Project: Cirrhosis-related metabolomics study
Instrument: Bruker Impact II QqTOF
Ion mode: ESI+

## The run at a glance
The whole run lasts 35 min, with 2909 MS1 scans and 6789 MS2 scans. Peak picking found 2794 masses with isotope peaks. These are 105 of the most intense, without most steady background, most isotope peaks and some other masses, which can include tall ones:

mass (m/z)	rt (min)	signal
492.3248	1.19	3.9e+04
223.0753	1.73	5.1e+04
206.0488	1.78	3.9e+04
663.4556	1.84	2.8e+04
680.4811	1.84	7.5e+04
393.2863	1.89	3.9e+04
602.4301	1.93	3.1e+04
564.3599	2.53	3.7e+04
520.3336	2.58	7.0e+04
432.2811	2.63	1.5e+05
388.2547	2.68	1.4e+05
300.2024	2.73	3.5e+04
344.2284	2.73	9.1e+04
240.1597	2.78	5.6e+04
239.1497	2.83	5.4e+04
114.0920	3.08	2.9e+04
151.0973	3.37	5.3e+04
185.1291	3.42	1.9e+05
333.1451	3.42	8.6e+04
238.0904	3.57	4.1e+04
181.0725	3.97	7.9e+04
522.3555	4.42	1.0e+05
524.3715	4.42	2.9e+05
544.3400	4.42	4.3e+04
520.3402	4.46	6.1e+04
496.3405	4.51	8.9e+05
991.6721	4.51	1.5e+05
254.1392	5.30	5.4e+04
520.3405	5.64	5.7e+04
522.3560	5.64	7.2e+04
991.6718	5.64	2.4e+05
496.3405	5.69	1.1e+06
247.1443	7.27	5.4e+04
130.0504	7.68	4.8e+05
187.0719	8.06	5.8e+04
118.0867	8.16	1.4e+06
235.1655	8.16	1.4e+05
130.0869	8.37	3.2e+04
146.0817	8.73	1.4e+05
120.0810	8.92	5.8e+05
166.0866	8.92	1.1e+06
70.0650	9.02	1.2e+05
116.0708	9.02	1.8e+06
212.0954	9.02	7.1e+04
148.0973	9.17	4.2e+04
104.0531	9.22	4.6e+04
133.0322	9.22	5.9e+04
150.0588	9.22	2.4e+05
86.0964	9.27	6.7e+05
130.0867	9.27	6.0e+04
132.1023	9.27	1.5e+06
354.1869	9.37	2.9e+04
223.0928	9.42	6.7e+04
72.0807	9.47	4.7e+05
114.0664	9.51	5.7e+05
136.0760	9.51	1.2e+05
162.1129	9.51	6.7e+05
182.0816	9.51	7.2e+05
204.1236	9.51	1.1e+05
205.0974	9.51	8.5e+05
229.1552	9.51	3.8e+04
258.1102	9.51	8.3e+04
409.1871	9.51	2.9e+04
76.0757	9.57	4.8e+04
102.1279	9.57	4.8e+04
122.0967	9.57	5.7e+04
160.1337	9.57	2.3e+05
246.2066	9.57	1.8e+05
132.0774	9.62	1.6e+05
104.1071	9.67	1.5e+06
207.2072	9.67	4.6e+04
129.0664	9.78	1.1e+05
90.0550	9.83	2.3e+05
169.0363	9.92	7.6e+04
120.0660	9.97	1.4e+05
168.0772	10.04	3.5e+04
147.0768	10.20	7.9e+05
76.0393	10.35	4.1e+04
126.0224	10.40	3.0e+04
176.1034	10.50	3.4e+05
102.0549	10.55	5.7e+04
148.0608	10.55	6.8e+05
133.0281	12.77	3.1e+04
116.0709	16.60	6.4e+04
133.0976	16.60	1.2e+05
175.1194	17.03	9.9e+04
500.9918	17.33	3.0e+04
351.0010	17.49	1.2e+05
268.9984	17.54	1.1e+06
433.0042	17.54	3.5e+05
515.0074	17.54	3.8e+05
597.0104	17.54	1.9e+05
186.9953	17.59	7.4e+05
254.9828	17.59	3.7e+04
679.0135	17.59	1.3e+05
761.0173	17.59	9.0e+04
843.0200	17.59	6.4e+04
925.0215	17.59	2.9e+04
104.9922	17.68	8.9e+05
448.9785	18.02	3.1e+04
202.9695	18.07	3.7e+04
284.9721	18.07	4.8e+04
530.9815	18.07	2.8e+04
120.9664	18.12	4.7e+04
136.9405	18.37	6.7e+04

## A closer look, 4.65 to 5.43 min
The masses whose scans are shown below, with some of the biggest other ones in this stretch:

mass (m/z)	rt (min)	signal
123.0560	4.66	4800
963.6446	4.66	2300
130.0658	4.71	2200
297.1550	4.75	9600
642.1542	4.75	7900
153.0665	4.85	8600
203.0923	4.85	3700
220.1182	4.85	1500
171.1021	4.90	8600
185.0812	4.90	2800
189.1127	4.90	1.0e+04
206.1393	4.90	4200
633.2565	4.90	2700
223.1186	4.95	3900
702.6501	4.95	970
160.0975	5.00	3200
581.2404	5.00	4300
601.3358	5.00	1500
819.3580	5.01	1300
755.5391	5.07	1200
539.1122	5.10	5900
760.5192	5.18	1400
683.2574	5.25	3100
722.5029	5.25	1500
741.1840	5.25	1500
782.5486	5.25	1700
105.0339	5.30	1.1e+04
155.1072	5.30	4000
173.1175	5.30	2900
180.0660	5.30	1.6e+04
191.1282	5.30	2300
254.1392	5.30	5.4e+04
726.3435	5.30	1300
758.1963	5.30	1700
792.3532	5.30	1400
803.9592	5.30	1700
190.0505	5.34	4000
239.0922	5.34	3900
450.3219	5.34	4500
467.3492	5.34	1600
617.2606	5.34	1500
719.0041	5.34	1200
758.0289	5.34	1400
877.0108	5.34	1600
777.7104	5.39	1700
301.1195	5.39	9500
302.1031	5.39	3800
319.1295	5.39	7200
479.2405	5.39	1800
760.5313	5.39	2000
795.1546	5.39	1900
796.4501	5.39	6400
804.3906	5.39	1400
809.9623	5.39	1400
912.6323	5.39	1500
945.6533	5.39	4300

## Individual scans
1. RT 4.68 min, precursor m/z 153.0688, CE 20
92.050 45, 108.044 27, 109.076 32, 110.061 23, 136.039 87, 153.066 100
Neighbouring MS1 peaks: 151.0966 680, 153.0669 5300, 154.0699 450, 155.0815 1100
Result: Ion C7H9N2O2+, likely [M+H]+ of C7H8N2O2; structure open.
Candidates for C7H8N2O2 [M+H]+, with the chance of each: 24% N1-Methyl-4-pyridone-3-carboxamide, Cn1ccc(=O)c(C(N)=O)c1; 76% something else
Peaks: m/z 92.050 C6H6N+ (loss of CH3NO2); m/z 108.044 C6H6NO+ (loss of CH3NO); m/z 109.076 C6H9N2+ (loss of CO2); m/z 110.061 C6H8NO+ (loss of HNCO); m/z 136.039 C7H6NO2+ (loss of NH3); m/z 153.066 C7H9N2O2+ (precursor)

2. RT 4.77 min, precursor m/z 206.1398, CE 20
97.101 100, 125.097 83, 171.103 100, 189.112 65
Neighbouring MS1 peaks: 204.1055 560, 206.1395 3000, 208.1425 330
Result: [M+NH4]+ of C9H16O4; best candidate, uncertain: Azelaic acid, O=C(O)CCCCCCCC(=O)O. Likely class: Fatty Acyls.
Candidates for C9H16O4 [M+NH4]+, with the chance of each: 68% Azelaic acid, O=C(O)CCCCCCCC(=O)O; 5% Nonate, CCCCCC(CC(=O)O)C(=O)O; 27% something else
Peaks: m/z 97.101 C7H13+; m/z 125.097 C8H13O+; m/z 171.103 C9H15O3+ (loss of H2O + NH3); m/z 189.112 C9H17O4+ (loss of NH3)

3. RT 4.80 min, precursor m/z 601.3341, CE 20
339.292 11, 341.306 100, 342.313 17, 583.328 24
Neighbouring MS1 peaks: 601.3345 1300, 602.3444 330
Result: Likely the lipid LPI 18:0 (C27H53O12P, [M+H]+). A better scan would help confirm this.
Peaks: m/z 339.292 C21H39O3+; m/z 341.306 C21H41O3+; m/z 583.328 C27H52O11P+ (loss of H2O)

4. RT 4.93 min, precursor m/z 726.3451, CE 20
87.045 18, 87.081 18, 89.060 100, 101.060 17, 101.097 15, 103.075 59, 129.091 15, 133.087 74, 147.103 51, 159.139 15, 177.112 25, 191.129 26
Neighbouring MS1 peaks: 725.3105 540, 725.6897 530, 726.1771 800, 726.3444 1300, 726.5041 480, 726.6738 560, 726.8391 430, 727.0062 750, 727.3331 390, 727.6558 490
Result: Fragments with one fitting formula: 89.060 C4H9O2+, 87.045 C4H7O2+. Possible markers: 89.060 (polyethylene glycol unit). No confident formula. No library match. The spectrum may be mixed.

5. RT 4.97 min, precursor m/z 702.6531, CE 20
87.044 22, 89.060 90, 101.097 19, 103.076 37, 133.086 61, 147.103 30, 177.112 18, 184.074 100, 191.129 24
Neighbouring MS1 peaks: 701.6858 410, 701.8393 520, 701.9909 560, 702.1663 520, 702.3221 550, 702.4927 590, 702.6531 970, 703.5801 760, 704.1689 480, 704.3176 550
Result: Fragments with one fitting formula: 89.060 C4H9O2+, 87.044 C4H7O2+. Possible markers: 89.060 (polyethylene glycol unit). No confident formula. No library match. The spectrum may be mixed.

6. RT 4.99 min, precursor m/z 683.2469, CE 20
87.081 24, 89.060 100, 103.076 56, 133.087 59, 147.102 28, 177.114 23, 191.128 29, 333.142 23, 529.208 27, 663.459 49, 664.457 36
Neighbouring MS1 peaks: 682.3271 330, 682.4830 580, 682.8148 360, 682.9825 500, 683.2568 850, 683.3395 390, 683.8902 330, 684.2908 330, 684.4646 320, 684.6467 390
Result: Fragments with one fitting formula: 89.060 C4H9O2+. Possible markers: 89.060 (polyethylene glycol unit). Candidate ion formulas, none certain: C39H39O11+ 0.12. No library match.

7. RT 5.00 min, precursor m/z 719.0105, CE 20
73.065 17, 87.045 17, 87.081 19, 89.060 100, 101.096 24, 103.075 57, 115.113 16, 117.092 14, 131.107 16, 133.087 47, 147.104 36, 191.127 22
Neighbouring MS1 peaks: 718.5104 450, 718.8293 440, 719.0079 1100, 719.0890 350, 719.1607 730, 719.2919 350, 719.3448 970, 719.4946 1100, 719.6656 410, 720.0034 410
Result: Fragments with one fitting formula: 89.060 C4H9O2+, 87.045 C4H7O2+. Possible markers: 89.060 (polyethylene glycol unit). No confident formula. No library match. The spectrum may be mixed.

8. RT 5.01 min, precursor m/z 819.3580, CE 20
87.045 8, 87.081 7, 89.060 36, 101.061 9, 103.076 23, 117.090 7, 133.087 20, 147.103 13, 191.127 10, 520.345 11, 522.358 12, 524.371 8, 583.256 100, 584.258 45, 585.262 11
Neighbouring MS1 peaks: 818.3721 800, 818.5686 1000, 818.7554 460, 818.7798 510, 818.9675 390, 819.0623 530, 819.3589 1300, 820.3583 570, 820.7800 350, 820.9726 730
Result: Fragments with one fitting formula: 89.060 C4H9O2+, 87.045 C4H7O2+. Possible markers: 89.060 (polyethylene glycol unit). No confident formula. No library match. The spectrum may be mixed.

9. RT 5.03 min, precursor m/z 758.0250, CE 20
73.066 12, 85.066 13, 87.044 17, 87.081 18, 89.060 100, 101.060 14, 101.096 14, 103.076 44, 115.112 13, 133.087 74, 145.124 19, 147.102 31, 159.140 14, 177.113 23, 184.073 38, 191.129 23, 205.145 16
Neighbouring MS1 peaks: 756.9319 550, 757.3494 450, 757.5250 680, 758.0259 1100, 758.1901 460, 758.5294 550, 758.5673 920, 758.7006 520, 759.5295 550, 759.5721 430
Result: Fragments with one fitting formula: 89.060 C4H9O2+, 87.044 C4H7O2+. Possible markers: 89.060 (polyethylene glycol unit). No confident formula. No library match. The spectrum may be mixed.

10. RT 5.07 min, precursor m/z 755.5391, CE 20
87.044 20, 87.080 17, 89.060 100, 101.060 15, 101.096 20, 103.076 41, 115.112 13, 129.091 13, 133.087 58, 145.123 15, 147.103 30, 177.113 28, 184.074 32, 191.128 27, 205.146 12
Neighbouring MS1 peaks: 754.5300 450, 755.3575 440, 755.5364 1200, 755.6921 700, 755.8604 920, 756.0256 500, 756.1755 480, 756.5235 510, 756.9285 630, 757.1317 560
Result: Fragments with one fitting formula: 89.060 C4H9O2+, 87.044 C4H7O2+. Possible markers: 89.060 (polyethylene glycol unit). No confident formula. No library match. The spectrum may be mixed.

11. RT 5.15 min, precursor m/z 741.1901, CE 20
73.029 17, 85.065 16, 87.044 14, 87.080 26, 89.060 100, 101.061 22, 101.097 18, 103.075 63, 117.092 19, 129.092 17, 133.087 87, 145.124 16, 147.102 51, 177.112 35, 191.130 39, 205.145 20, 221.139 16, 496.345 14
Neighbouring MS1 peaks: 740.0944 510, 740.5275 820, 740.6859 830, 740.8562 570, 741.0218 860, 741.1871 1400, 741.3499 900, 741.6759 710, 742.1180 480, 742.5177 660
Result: Fragments with one fitting formula: 89.060 C4H9O2+, 87.044 C4H7O2+, 73.029 C3H5O2+. Possible markers: 89.060 (polyethylene glycol unit). Candidate ion formulas, none certain: C32H37O20+ 0.43; C25H41O25+ 0.30. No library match. The spectrum may be mixed.

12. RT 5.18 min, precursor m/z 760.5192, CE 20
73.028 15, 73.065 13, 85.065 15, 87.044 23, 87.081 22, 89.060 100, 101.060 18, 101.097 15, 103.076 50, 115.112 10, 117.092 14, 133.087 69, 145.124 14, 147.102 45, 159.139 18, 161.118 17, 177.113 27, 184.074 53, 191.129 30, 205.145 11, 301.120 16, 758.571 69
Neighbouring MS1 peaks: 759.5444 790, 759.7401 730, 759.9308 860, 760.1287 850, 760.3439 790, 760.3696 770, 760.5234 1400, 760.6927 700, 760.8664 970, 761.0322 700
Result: Fragments with one fitting formula: 89.060 C4H9O2+, 87.044 C4H7O2+, 73.028 C3H5O2+. Possible markers: 89.060 (polyethylene glycol unit). No confident formula. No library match. The spectrum may be mixed.

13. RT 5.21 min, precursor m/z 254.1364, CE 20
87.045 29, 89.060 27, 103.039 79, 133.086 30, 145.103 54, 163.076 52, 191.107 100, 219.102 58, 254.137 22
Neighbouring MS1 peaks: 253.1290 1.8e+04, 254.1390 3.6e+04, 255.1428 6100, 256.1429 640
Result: Likely Ibuprofen carboxy acid, CC(Cc1ccc(C(C)C(=O)O)cc1)C(=O)O (C13H16O4, [M+NH4]+). Likely class: Phenylpropanoic acids. A better scan would help confirm this.
Candidates for C13H16O4 [M+NH4]+, with the chance of each: 85% Ibuprofen carboxy acid, CC(Cc1ccc(C(C)C(=O)O)cc1)C(=O)O; 15% something else
Peaks: m/z 87.045 C4H7O2+ from *CC(C)C(=O)O; m/z 89.060 C4H9O2+ from *CC(C)C(=O)O; m/z 103.039 C4H7O3+; m/z 133.086 C6H13O3+; m/z 145.103 C11H13+; m/z 163.076 C10H11O2+ (loss of C3H9NO2); m/z 191.107 C12H15O2+ (loss of CH5NO2); m/z 219.102 C13H15O3+ (loss of H2O + NH3); m/z 254.137 C13H20NO4+ (precursor)

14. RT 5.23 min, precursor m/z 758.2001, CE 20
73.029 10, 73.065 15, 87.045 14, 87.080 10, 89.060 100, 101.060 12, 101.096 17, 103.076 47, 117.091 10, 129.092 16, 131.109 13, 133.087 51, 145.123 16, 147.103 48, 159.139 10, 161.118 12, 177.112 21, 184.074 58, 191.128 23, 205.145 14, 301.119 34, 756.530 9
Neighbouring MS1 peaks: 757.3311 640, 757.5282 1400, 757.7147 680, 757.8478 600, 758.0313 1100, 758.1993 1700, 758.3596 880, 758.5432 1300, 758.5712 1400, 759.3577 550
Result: Fragments with one fitting formula: 131.109 C7H15O2+, 89.060 C4H9O2+, 87.045 C4H7O2+, 73.029 C3H5O2+. Possible markers: 89.060 (polyethylene glycol unit). No confident formula. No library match. The spectrum may be mixed.

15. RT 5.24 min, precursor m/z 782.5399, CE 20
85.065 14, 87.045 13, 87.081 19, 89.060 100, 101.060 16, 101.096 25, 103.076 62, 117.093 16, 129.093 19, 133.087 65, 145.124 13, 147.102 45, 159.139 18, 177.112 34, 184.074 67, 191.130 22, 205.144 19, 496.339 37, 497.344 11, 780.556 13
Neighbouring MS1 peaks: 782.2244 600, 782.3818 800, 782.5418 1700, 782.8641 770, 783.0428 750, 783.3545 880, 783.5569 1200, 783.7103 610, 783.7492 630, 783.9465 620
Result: Fragments with one fitting formula: 89.060 C4H9O2+, 87.045 C4H7O2+. Possible markers: 89.060 (polyethylene glycol unit). No confident formula. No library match. The spectrum may be mixed.

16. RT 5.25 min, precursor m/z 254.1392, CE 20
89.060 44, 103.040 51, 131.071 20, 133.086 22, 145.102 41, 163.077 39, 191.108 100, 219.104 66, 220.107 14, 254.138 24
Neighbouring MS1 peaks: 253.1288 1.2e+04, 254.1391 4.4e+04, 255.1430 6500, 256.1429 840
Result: Likely Ibuprofen carboxy acid, CC(Cc1ccc(C(C)C(=O)O)cc1)C(=O)O (C13H16O4, [M+NH4]+). Likely class: Phenylpropanoic acids.
Candidates for C13H16O4 [M+NH4]+, with the chance of each: 87% Ibuprofen carboxy acid, CC(Cc1ccc(C(C)C(=O)O)cc1)C(=O)O; 13% something else
Peaks: m/z 89.060 C4H9O2+ from *CC(C)C(=O)O; m/z 103.040 C4H7O3+; m/z 131.071 C6H11O3+; m/z 133.086 C6H13O3+; m/z 145.102 C11H13+; m/z 163.077 C10H11O2+ (loss of C3H9NO2); m/z 191.108 C12H15O2+ (loss of CH5NO2); m/z 219.104 C13H15O3+ (loss of H2O + NH3); m/z 254.138 C13H20NO4+ (precursor)

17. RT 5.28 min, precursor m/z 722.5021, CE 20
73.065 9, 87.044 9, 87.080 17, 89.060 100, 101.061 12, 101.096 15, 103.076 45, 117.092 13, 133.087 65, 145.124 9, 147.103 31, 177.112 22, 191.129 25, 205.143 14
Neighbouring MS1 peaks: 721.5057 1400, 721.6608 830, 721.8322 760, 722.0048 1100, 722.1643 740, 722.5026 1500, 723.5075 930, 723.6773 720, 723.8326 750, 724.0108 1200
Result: Fragments with one fitting formula: 89.060 C4H9O2+, 87.044 C4H7O2+. Possible markers: 89.060 (polyethylene glycol unit). Candidate ion formulas, none certain: C37H72NO12+ 0.27; C37H73NO10P+ 0.16. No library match. The spectrum may be mixed.

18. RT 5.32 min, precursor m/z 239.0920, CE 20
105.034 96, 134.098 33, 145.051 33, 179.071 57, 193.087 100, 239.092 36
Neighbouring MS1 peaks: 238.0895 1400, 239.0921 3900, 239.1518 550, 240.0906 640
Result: Ion C12H15O5+, likely [M+H]+ of C12H14O5; structure open. A better scan would help confirm this.
Peaks: m/z 105.034 C7H5O+; m/z 145.051 C6H9O4+ (loss of C6H6O); m/z 179.071 C10H11O3+ (loss of C2H4O2); m/z 193.087 C11H13O3+ (loss of CH2O2); m/z 239.092 C12H15O5+ (precursor)

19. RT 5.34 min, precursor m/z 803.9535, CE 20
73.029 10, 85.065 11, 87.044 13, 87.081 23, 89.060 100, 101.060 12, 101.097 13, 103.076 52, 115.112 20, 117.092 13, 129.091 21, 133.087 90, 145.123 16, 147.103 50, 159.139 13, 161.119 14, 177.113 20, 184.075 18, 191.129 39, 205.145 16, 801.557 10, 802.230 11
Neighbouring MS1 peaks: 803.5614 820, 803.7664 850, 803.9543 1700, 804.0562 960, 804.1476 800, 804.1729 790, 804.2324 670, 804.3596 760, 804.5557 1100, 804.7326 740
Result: Fragments with one fitting formula: 89.060 C4H9O2+, 87.044 C4H7O2+, 73.029 C3H5O2+. Possible markers: 89.060 (polyethylene glycol unit). No confident formula. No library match. The spectrum may be mixed.

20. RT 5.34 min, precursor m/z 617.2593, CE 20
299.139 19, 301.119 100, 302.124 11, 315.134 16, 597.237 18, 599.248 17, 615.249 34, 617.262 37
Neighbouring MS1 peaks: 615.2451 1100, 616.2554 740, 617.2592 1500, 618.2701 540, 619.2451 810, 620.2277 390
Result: Neutral losses: H2O to 599.248. Candidate ion formulas, none certain: C30H42NaO12+ 0.28. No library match.

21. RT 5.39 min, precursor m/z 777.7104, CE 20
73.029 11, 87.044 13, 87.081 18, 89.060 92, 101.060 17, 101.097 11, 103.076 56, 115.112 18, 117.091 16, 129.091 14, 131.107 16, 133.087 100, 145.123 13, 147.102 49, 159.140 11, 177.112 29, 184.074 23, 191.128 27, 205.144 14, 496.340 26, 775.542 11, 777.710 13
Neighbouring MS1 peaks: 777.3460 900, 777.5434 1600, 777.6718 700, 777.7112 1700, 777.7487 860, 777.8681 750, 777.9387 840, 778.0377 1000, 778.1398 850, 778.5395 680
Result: Fragments with one fitting formula: 159.140 C9H19O2+, 89.060 C4H9O2+, 87.044 C4H7O2+, 73.029 C3H5O2+. Possible markers: 89.060 (polyethylene glycol unit). No confident formula. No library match. The spectrum may be mixed.

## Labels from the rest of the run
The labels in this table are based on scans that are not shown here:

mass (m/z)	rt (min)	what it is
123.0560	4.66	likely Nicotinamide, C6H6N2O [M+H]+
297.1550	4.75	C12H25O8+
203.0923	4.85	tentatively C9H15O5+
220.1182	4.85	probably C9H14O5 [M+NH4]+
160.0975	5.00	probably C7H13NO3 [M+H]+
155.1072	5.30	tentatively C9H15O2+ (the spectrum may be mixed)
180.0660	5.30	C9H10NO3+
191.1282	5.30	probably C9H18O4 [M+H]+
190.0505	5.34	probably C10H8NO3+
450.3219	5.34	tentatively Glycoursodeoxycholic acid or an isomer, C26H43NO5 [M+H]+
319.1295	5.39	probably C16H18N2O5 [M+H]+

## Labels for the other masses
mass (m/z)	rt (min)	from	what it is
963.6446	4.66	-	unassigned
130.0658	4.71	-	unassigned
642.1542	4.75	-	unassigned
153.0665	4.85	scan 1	probably C7H8N2O2 [M+H]+
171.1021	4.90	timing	probably [M+H-H2O]+ of the molecule that gives 206.1393 (tentatively Azelaic acid)
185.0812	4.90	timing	probably [M+H-H2O]+ of the molecule that gives 220.1182 (C9H14O5)
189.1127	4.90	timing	probably [M+H]+ of the molecule that gives 206.1393 (tentatively Azelaic acid)
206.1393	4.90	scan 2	tentatively Azelaic acid, C9H16O4 [M+NH4]+
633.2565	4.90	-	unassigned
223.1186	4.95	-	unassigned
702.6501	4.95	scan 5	unassigned
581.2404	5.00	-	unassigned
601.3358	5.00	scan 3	likely LPI 18:0, C27H53O12P [M+H]+
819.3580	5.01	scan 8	unassigned
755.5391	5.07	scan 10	unassigned
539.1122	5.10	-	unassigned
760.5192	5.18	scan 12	unassigned
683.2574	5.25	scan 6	unassigned
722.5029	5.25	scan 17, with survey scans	probably an isotope peak of 722.0027
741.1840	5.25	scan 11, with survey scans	probably an isotope peak of 740.5182
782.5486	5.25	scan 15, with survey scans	probably an isotope peak of 780.5444
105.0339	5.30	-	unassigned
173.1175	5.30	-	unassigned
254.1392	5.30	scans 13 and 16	likely Ibuprofen carboxy acid, C13H16O4 [M+NH4]+
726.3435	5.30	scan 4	unassigned
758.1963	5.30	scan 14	unassigned
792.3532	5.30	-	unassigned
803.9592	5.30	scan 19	unassigned
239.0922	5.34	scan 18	probably C12H14O5 [M+H]+
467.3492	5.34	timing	probably [M+NH4]+ of the molecule that gives 450.3219 (tentatively Glycoursodeoxycholic acid or an isomer)
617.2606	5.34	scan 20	unassigned
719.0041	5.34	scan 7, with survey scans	probably an isotope peak of 718.6776
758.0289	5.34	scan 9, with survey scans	probably an isotope peak of 757.6986
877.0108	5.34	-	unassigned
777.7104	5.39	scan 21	unassigned
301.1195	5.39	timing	probably [M+H-H2O]+ of the molecule that gives 319.1295 (C16H18N2O5)
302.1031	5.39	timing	probably [M+H-NH3]+ of the molecule that gives 319.1295 (C16H18N2O5)
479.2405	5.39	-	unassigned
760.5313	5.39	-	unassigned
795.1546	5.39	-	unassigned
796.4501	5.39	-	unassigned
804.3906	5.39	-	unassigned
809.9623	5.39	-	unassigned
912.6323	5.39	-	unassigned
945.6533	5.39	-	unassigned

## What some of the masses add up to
- At 4.85 min, 2 masses probably come from one molecule, C9H14O5: 220.1182 [M+NH4]+ and 185.0812 [M+H-H2O]+.
- At 4.90 min, 3 masses probably come from one molecule, tentatively Azelaic acid (C9H16O4): 206.1393 [M+NH4]+, 189.1127 [M+H]+ and 171.1021 [M+H-H2O]+.
- At 5.34 min, 2 masses probably come from one molecule, tentatively Glycoursodeoxycholic acid or an isomer (C26H43NO5): 450.3219 [M+H]+ and 467.3492 [M+NH4]+.
- At 5.39 min, 3 masses probably come from one molecule, C16H18N2O5: 319.1295 [M+H]+, 301.1195 [M+H-H2O]+ and 302.1031 [M+H-NH3]+.